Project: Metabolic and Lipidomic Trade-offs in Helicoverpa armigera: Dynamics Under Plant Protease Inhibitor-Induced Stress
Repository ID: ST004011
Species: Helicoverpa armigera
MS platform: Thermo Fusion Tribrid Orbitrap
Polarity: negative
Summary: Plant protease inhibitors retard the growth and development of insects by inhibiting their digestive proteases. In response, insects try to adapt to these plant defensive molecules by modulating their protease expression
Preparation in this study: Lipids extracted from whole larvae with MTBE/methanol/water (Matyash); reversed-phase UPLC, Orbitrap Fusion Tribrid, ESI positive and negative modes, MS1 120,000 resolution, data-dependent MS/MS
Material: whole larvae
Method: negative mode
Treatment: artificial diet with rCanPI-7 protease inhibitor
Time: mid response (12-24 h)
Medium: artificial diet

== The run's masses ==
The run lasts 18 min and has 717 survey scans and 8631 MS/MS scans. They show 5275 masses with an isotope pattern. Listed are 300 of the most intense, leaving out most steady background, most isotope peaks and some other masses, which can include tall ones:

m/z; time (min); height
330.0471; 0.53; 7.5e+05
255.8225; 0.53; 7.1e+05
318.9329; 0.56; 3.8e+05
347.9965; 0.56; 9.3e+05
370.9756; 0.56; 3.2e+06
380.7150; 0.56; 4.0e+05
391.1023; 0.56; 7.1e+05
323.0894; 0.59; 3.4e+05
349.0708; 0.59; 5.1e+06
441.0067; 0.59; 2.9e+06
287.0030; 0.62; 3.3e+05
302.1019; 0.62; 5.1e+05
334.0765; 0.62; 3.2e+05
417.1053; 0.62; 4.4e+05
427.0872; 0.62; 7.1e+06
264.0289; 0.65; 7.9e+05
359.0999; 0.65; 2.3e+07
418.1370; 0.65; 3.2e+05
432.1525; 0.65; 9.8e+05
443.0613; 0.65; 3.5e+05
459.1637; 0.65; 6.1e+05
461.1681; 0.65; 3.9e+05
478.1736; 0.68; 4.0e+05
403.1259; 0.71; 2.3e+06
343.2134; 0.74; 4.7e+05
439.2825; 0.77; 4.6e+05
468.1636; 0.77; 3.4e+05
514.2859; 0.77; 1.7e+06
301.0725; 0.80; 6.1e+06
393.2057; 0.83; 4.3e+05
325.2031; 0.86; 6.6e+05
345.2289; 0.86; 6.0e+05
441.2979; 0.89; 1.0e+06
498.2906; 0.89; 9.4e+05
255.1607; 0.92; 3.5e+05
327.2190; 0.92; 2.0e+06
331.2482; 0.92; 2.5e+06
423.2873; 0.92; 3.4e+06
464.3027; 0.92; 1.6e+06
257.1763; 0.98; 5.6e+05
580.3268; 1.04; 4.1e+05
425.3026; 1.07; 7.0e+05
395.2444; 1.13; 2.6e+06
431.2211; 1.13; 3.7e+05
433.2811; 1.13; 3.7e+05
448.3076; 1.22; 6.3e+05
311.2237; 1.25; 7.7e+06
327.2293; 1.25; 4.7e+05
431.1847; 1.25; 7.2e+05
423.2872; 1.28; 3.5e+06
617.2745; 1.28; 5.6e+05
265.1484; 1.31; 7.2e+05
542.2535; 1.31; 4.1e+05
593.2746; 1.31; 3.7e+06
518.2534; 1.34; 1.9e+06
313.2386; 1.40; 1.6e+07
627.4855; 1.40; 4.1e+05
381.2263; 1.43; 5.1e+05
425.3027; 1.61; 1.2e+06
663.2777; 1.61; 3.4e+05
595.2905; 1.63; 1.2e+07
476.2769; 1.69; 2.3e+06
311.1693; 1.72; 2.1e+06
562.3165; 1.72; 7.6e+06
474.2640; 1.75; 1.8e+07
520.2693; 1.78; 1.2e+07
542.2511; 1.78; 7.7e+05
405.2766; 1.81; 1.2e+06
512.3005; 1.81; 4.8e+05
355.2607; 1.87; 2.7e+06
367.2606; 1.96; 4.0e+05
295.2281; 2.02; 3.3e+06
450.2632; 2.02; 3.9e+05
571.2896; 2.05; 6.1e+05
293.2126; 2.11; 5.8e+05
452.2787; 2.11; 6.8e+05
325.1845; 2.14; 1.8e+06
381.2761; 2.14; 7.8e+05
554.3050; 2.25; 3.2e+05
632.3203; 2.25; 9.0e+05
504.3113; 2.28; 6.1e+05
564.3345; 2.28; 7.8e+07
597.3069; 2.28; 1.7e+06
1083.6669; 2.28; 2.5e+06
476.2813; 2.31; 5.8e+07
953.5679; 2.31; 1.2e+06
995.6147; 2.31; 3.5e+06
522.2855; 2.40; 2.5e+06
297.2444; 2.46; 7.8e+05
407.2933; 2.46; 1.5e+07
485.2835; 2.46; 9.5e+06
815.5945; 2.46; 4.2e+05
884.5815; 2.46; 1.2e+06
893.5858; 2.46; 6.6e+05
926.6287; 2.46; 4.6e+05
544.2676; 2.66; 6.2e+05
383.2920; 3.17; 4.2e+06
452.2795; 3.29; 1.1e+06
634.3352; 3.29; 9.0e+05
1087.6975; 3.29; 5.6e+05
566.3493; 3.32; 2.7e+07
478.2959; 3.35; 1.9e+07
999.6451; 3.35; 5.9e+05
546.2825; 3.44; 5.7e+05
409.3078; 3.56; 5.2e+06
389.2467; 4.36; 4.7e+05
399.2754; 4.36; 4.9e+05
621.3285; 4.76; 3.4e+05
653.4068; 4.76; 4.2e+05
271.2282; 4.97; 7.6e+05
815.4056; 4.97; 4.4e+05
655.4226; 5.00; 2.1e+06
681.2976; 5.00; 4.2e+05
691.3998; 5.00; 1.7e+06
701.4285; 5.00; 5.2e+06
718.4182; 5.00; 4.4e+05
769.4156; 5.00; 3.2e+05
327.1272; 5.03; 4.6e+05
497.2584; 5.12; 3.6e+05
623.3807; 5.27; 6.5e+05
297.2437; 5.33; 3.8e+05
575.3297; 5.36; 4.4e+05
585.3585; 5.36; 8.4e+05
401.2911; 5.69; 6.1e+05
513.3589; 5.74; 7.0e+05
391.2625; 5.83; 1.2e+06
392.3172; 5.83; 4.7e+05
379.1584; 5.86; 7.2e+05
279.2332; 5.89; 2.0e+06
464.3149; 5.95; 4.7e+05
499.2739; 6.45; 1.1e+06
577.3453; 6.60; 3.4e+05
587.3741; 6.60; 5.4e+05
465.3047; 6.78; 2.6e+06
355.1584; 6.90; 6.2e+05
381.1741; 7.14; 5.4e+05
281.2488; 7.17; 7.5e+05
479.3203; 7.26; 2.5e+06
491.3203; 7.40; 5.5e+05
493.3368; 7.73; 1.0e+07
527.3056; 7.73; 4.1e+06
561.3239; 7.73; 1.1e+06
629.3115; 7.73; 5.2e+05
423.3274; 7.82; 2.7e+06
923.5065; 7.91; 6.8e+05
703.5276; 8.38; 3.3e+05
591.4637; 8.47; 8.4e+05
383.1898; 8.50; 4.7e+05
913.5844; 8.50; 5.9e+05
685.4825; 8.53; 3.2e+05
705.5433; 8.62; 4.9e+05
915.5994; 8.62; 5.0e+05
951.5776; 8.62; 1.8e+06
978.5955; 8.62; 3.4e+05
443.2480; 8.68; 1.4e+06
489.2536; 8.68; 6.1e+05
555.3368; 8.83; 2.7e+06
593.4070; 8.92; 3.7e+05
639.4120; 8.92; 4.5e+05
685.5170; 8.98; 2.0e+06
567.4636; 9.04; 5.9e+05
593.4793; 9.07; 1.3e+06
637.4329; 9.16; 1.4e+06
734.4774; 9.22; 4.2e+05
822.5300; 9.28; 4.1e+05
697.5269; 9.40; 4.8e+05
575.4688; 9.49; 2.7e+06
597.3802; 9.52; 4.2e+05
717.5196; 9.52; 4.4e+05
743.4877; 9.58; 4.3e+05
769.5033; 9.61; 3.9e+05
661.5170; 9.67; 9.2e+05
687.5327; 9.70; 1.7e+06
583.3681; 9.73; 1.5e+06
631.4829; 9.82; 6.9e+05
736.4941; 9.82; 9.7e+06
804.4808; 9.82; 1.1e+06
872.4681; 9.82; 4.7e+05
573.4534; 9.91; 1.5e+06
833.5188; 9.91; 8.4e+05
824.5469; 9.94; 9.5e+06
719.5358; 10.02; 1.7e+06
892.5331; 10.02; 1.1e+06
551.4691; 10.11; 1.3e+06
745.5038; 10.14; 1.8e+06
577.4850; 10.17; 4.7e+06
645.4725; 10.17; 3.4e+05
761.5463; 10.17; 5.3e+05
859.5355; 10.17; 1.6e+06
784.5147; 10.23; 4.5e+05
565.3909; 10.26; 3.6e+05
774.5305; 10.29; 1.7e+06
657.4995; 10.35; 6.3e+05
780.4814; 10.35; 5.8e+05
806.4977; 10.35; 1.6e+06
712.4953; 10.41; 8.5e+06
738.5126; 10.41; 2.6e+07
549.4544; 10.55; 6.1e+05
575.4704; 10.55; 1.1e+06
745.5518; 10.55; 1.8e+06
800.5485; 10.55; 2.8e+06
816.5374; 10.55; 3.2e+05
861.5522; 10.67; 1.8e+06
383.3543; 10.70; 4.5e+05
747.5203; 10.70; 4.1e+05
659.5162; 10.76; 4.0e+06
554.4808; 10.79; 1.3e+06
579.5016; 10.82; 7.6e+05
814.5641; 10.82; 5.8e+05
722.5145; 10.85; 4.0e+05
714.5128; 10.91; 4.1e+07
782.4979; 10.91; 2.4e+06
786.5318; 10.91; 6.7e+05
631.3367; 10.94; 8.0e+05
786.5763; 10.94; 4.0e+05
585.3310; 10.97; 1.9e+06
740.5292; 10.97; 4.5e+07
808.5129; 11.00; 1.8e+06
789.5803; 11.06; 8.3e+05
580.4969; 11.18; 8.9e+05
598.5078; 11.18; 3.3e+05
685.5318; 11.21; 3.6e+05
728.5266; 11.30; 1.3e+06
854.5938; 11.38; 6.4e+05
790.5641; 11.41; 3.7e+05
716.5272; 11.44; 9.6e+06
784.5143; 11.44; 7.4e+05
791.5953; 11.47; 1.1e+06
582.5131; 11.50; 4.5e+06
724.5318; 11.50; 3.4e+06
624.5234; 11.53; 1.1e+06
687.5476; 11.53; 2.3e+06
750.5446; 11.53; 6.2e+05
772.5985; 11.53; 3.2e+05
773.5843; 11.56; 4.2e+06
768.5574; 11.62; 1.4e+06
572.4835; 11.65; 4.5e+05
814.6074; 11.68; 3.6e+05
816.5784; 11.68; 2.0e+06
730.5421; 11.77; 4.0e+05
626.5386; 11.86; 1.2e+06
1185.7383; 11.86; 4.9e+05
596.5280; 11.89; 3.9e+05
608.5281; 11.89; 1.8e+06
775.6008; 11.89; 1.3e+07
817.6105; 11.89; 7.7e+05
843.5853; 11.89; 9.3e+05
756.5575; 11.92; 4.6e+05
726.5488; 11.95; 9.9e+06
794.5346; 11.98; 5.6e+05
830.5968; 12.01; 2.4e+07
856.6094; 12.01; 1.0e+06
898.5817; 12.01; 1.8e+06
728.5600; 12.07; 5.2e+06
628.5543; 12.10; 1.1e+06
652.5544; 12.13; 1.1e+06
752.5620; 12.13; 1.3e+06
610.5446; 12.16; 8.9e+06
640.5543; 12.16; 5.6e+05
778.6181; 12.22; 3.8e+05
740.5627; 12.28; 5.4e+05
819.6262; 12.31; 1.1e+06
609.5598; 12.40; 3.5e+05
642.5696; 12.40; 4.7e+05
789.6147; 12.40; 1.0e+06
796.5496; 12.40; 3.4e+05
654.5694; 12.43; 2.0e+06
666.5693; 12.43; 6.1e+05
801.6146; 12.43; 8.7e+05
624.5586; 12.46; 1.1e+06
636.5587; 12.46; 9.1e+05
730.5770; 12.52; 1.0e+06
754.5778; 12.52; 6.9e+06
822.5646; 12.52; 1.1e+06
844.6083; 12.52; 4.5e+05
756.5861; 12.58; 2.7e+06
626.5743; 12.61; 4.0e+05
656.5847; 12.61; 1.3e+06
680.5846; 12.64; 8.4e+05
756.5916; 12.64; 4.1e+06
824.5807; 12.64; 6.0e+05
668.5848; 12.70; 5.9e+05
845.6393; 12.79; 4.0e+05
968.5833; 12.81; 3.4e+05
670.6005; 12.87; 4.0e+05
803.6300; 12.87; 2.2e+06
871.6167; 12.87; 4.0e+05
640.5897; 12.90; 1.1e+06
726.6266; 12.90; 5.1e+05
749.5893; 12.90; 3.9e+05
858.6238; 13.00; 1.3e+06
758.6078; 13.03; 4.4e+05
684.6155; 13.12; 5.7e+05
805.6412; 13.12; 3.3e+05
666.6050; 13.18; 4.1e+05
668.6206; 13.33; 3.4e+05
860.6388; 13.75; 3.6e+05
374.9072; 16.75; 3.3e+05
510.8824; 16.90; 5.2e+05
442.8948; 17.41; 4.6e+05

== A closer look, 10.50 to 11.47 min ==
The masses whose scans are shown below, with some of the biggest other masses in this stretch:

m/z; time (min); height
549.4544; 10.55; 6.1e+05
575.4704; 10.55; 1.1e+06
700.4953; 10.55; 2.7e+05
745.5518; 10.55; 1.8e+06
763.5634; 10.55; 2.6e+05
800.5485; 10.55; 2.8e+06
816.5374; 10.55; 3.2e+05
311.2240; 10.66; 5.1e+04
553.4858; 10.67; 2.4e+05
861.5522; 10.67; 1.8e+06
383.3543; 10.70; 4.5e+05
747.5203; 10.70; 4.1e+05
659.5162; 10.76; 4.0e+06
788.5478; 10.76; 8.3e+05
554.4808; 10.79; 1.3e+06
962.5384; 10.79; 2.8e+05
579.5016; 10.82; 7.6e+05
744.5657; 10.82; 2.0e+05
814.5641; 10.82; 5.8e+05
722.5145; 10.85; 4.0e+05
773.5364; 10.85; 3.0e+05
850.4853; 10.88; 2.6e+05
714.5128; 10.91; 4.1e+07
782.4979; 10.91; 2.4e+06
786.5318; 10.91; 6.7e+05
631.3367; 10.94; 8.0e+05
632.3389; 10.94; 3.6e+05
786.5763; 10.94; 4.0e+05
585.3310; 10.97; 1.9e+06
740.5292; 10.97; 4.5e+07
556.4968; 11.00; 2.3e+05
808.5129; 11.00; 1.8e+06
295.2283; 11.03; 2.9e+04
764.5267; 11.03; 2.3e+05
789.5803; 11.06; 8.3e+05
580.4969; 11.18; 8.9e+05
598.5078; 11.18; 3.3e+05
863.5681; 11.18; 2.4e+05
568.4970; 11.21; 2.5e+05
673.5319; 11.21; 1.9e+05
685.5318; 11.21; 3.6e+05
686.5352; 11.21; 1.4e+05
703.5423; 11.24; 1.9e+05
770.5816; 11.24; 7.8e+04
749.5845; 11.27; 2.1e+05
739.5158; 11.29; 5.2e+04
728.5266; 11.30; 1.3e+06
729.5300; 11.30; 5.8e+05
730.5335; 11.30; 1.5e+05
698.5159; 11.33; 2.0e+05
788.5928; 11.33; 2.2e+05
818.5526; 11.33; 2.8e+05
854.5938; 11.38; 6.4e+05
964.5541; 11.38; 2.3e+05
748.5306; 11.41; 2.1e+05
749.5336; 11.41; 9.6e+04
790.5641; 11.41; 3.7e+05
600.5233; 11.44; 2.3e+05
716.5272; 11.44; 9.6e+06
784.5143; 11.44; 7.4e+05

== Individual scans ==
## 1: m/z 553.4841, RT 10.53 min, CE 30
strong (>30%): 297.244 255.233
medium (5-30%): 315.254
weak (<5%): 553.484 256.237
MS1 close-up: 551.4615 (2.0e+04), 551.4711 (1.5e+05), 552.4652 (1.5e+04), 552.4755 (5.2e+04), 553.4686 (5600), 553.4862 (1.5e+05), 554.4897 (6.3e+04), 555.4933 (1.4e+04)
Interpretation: Composition C34H65O5-; not identified further.
Fragment ions:
255.233 C16H31O2-
297.244 C18H33O3-
315.254 C18H35O4-
553.484 C34H65O5- (precursor)

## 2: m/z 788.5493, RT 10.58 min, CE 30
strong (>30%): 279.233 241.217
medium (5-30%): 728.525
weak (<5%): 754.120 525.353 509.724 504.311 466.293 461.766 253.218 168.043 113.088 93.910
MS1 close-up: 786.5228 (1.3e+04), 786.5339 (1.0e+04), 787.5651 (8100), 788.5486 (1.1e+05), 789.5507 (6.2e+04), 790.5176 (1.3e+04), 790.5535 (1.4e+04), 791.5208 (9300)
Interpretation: [M+HCOO]- of PC 15:0_18:2, C41H78NO8P (rule-based lipid annotation).
Fragment ions:
241.217 C15H29O2-
279.233 C18H31O2-
466.293 C22H45NO7P-
728.525 C40H75NO8P- loss of C2H4O2

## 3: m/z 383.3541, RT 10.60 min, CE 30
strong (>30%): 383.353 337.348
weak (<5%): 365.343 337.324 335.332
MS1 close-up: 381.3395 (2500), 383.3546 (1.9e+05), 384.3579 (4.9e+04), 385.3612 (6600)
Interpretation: Composition C24H47O3-; not identified further. Class: Fatty Acyls.
Fragment ions:
337.348 C23H45O- loss of CH2O2
383.353 C24H47O3- (precursor)

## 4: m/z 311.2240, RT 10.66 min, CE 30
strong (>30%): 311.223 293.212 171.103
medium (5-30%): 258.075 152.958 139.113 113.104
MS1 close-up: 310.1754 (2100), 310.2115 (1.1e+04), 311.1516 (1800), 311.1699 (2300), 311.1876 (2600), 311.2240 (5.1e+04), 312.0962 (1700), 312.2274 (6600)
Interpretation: Composition C18H31O4-; not identified further. May be an in-source fragment.
Fragment ions:
139.113 C9H15O-
171.103 C9H15O3-
293.212 C18H29O3- loss of H2O
311.223 C18H31O4- (precursor)

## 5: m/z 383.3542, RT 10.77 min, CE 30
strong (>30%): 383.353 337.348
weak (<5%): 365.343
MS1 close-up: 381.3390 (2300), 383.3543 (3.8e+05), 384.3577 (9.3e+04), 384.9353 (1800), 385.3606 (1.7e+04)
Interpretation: Composition C24H47O3-; not identified further.
Fragment ions:
337.348 C23H45O- loss of CH2O2
383.353 C24H47O3- (precursor)

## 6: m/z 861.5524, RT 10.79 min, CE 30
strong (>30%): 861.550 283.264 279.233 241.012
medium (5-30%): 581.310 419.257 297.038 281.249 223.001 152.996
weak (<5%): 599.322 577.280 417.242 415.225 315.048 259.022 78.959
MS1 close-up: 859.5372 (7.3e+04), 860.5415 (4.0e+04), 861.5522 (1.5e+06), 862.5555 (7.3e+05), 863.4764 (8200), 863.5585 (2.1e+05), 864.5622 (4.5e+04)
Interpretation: Lipid: PI 18:0_18:2 (C45H83O13P, [M-H]-).
Fragment ions:
78.959 O3P-
152.996 C3H6O5P-
223.001 C6H8O7P-
241.012 C6H10O8P-
259.022 C6H12O9P-
279.233 C18H31O2-
281.249 C18H33O2-
283.264 C18H35O2-
297.038 C9H14O9P-
415.225 C21H36O6P-
419.257 C21H40O6P-
577.280 C27H46O11P-
581.310 C27H50O11P-
599.322 C27H52O12P-
861.550 C45H82O13P- (precursor)

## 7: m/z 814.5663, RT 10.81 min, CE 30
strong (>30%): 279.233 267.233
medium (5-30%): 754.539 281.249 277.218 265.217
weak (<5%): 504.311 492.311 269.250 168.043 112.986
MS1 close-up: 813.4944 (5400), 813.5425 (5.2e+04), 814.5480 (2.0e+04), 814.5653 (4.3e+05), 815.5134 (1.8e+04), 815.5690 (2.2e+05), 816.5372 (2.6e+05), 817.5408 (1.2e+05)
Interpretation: Level 3: PC 17:1_18:2 | C43H80NO8P | [M+HCOO]-.
Fragment ions:
265.217 C17H29O2-
267.233 C17H31O2-
277.218 C18H29O2-
279.233 C18H31O2-
281.249 C18H33O2-
754.539 C42H77NO8P- loss of C2H4O2

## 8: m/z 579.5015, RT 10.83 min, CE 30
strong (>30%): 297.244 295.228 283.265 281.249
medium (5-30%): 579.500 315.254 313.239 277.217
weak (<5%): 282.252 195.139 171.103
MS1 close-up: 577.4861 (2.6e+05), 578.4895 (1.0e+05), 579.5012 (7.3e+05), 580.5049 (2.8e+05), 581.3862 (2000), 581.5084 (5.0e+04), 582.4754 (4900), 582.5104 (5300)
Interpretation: Best ion formula, uncertain: C36H67O5-. Class: Fatty Acyls.
Fragment ions:
195.139 C12H19O2-
277.217 C18H29O2-
281.249 C18H33O2-
283.265 C18H35O2-
295.228 C18H31O3-
297.244 C18H33O3-
313.239 C18H33O4-
315.254 C18H35O4-
579.500 C36H67O5- (precursor)

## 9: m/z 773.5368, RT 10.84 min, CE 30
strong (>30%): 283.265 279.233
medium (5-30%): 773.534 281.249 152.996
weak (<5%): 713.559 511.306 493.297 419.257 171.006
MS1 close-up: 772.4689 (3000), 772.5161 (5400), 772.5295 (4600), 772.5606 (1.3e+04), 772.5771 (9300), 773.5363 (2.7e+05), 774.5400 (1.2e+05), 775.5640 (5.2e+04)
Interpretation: Level 3: PG 36:2 | C42H79O10P | [M-H]-.
Fragment ions:
152.996 C3H6O5P-
279.233 C18H31O2-
281.249 C18H33O2-
283.265 C18H35O2-
773.534 C42H78O10P- (precursor)

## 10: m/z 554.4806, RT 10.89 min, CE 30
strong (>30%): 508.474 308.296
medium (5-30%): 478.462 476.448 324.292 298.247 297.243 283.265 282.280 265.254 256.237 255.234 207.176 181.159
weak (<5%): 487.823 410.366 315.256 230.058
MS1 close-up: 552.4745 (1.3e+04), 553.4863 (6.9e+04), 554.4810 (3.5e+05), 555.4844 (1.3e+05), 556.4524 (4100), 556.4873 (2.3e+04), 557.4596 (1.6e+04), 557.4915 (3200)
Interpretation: Composition C33H64NO5-; not identified further. Class: Sphingolipids.
Fragment ions:
181.159 C12H21O-
207.176 C14H23O-
255.234 C16H31O2-
265.254 C18H33O-
282.280 C18H36NO-
283.265 C18H35O2-
297.243 C18H33O3-
308.296 C20H38NO-
324.292 C20H38NO2-
476.448 C31H58NO2- loss of C2H6O3
478.462 C31H60NO2- loss of C2H4O3
508.474 C32H62NO3- loss of CH2O2

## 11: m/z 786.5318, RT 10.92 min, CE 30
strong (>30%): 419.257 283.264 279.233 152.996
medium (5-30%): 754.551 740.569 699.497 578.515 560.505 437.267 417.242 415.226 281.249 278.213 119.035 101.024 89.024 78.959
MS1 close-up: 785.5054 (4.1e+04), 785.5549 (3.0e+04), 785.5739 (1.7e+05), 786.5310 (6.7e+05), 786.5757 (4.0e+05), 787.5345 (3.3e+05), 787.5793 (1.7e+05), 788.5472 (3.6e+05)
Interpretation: Lipid: PS 36:2 (C42H78NO10P, [M-H]-).
Fragment ions:
78.959 O3P-
89.024 C3H5O3-
101.024 C4H5O3-
119.035 C4H7O4-
152.996 C3H6O5P-
278.213 C17H28NO2-
279.233 C18H31O2-
281.249 C18H33O2-
283.264 C18H35O2-
417.242 C21H38O6P-
419.257 C21H40O6P-
437.267 C21H42O7P-
560.505 C36H66NO3-
578.515 C36H68NO4-
699.497 C39H72O8P- loss of C3H5NO2

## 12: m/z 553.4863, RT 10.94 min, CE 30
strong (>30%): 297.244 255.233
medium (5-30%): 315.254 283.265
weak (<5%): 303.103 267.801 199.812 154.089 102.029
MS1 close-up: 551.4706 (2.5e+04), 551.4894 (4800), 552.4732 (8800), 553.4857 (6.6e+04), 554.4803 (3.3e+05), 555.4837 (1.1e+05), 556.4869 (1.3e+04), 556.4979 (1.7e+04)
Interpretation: Composition C34H65O5-; not identified further. Class: Fatty Acyls.
Fragment ions:
255.233 C16H31O2-
283.265 C18H35O2-
297.244 C18H33O3-
315.254 C18H35O4-

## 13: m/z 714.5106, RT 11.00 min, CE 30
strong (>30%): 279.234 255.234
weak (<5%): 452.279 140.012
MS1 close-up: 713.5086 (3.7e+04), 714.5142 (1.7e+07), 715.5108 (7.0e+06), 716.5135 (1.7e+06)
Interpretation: Level 3: PE 16:0_18:2 | C39H74NO8P | [M-H]-. Chain lengths come from the fragments; sn-positions and double-bond positions are open.
Fragment ions:
255.234 C16H31O2-
279.234 C18H31O2-

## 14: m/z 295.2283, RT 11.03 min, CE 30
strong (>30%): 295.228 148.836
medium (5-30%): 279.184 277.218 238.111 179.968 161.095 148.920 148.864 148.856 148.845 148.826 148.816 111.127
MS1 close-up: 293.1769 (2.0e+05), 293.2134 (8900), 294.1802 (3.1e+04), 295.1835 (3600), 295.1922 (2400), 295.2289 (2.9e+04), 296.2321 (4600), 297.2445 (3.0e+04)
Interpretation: Best ion formula, uncertain: C18H31O3-. May be an in-source fragment. Some main peaks are unassigned, so the spectrum may be mixed.

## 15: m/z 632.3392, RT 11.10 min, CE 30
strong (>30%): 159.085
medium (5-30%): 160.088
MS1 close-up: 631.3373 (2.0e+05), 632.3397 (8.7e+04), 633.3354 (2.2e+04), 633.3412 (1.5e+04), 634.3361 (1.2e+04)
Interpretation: Formula candidates: C33H50N3O7S- 0.16. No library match.

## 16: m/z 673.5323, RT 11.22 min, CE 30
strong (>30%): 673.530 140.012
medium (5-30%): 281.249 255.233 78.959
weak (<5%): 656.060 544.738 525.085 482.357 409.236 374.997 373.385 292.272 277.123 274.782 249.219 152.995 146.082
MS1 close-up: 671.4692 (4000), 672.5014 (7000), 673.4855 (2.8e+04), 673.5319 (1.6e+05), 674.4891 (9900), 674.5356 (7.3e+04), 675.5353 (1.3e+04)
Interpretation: A weak lead: PE-Cer 35:1;O2, C37H75N2O6P, [M-H]-.
Fragment ions:
78.959 O3P-
140.012 C2H7NO4P-
146.082 C6H12NO3-
152.995 C3H6O5P-
255.233 C16H31O2-
281.249 C18H33O2-
673.530 C37H74N2O6P- (precursor)

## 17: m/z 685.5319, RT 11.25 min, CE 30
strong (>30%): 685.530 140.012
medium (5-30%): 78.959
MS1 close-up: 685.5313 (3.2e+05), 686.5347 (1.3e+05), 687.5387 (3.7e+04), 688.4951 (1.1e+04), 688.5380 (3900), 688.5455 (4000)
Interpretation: Likely formula C38H75N2O6P ([M-H]-, ion C38H74N2O6P-). A better scan would help confirm this.
Fragment ions:
78.959 O3P-
140.012 C2H7NO4P-
685.530 C38H74N2O6P- (precursor)

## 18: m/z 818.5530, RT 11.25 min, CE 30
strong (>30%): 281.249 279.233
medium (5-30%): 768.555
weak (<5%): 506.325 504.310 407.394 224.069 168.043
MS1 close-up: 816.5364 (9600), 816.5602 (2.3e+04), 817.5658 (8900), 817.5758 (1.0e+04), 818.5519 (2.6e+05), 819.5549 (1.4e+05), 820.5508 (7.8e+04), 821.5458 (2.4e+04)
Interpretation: Best ion formula, uncertain: C44H82ClNO8P-.
Fragment ions:
279.233 C18H31O2-
281.249 C18H33O2-

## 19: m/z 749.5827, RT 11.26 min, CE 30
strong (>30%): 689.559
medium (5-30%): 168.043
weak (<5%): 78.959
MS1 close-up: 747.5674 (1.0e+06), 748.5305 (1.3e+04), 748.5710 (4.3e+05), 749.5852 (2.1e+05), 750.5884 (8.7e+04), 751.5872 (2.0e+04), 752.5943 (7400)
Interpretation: Likely formula C39H81N2O6P ([M+HCOO]-, ion C40H82N2O8P-). Class: Sphingolipids.
Fragment ions:
78.959 O3P-
168.043 C4H11NO4P-
689.559 C38H78N2O6P- loss of C2H4O2

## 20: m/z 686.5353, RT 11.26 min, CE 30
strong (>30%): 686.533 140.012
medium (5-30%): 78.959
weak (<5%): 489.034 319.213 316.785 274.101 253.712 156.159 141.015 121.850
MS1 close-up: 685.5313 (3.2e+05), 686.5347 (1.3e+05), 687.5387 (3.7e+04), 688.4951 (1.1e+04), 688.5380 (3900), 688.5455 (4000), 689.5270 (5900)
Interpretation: A weak lead: PE-Cer 36:2;O2, C38H75N2O6P, [M-H]-. The selected precursor is its M+1 isotope peak.

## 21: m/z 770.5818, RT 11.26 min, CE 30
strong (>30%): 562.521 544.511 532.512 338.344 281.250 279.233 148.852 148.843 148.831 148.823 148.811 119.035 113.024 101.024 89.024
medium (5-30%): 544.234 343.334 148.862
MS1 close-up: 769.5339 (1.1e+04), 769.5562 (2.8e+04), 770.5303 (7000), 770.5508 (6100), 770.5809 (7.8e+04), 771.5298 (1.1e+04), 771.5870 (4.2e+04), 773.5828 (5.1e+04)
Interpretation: A weak lead: HexCer 36:2;O2, C42H79NO8, [M+HCOO]-.
Fragment ions:
89.024 C3H5O3-
101.024 C4H5O3-
113.024 C5H5O3-
119.035 C4H7O4-
279.233 C18H31O2-
281.250 C18H33O2-
338.344 C22H44NO-
532.512 C35H66NO2-
544.511 C36H66NO2-
562.521 C36H68NO3-

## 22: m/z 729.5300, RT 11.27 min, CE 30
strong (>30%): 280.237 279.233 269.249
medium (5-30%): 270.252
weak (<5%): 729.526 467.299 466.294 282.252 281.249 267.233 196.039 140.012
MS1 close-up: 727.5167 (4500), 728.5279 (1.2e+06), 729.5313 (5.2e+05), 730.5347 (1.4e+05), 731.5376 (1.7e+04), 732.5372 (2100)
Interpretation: Best ion formula, uncertain: C40H75NO8P-.

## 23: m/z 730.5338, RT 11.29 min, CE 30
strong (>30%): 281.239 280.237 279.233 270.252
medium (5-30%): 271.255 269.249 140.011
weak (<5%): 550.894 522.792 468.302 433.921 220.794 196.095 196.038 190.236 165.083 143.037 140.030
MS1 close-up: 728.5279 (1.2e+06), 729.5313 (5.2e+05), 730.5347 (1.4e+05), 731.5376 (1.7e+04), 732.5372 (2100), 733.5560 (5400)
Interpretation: Best ion formula, uncertain: C40H75NO8P-. The selected precursor is its M+2 isotope peak.

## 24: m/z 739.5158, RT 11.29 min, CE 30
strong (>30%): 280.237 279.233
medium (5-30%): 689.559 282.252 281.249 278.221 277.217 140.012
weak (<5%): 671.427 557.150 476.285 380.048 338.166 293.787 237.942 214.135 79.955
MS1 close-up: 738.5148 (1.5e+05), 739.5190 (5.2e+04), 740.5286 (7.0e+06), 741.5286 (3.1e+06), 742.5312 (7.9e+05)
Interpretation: Likely the lipid PE 36:4 (C41H74NO8P, [M-H]-). The selected precursor is its M+1 isotope peak.

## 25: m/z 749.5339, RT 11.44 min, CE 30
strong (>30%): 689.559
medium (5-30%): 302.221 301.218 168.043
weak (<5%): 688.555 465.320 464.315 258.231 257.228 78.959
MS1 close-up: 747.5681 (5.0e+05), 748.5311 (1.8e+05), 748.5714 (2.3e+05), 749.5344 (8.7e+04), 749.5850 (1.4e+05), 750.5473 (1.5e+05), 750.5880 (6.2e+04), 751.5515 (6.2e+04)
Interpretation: Best ion formula, uncertain: C43H75NO7P-. The selected precursor is its M+1 isotope peak. The spectrum may be mixed.

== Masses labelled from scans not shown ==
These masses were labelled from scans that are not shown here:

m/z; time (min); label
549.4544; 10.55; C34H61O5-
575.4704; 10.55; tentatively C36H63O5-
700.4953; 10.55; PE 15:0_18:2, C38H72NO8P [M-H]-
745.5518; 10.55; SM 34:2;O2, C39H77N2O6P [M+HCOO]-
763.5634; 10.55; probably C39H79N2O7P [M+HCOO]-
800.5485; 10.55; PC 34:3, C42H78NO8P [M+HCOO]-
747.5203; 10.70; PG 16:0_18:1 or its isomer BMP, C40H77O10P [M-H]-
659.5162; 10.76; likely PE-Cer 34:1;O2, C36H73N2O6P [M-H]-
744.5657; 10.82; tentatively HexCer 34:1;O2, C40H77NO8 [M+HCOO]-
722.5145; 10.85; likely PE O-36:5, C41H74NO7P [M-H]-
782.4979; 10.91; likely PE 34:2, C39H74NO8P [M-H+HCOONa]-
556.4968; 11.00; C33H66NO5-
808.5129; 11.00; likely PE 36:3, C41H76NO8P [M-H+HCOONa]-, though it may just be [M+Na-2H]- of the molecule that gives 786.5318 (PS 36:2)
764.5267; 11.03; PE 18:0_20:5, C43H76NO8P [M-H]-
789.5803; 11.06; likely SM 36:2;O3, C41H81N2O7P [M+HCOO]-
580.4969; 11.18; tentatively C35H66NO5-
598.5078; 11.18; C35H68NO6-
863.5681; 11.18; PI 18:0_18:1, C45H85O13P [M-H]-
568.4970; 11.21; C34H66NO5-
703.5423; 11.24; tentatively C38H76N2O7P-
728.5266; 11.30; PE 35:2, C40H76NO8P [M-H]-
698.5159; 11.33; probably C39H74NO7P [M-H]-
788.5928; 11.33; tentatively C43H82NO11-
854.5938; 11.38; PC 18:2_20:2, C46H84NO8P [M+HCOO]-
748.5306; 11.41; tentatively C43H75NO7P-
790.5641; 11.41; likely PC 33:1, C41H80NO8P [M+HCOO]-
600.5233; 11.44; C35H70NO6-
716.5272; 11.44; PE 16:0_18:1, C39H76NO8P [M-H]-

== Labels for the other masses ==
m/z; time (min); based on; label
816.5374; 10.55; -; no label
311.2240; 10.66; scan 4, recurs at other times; C18H31O4- (perhaps background, or a peak's tail)
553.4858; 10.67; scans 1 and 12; C34H65O5-
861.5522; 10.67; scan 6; PI 18:0_18:2, C45H83O13P [M-H]-
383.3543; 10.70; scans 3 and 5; C24H47O3-
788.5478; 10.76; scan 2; PC 15:0_18:2, C41H78NO8P [M+HCOO]-
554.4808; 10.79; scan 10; C33H64NO5-
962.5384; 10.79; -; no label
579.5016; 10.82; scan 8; tentatively C36H67O5-
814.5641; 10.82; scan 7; PC 17:1_18:2, C43H80NO8P [M+HCOO]-
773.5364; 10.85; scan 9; PG 36:2 or its isomer BMP, C42H79O10P [M-H]-
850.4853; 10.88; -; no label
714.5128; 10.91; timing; probably [M-H]- of the molecule that gives 782.4979 (likely PE 34:2)
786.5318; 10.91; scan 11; PS 36:2, C42H78NO10P [M-H]-
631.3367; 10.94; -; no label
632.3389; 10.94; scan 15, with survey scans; probably an isotope peak of 631.3367
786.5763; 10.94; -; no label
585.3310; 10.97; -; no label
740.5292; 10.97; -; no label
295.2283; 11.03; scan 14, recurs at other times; tentatively C18H31O3- (the spectrum may be mixed) (perhaps background, or a peak's tail)
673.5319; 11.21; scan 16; tentatively PE-Cer 35:1;O2, C37H75N2O6P [M-H]-
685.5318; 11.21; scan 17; probably C38H75N2O6P [M-H]-
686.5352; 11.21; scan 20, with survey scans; probably an isotope peak of 685.5318
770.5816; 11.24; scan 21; tentatively HexCer 36:2;O2, C42H79NO8 [M+HCOO]-
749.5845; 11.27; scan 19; probably C39H81N2O6P [M+HCOO]-
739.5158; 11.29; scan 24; perhaps an isotope peak of C41H73NO8P-
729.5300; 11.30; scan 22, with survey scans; probably an isotope peak of 728.5266
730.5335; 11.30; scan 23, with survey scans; probably an isotope peak of 728.5266
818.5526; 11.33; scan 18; tentatively C44H82ClNO8P-
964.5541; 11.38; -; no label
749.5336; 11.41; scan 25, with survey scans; probably an isotope peak of 748.5306
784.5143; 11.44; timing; probably [M-H+HCOONa]- of the molecule that gives 716.5272 (PE 16:0_18:1)

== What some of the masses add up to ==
- At 10.91 min, 2 masses probably come from one molecule, likely PE 34:2 (C39H74NO8P): 782.4979 [M-H+HCOONa]- and 714.5128 [M-H]-.
- At 11.44 min, 2 masses probably come from one molecule, PE 16:0_18:1 (C39H76NO8P): 716.5272 [M-H]- and 784.5143 [M-H+HCOONa]-.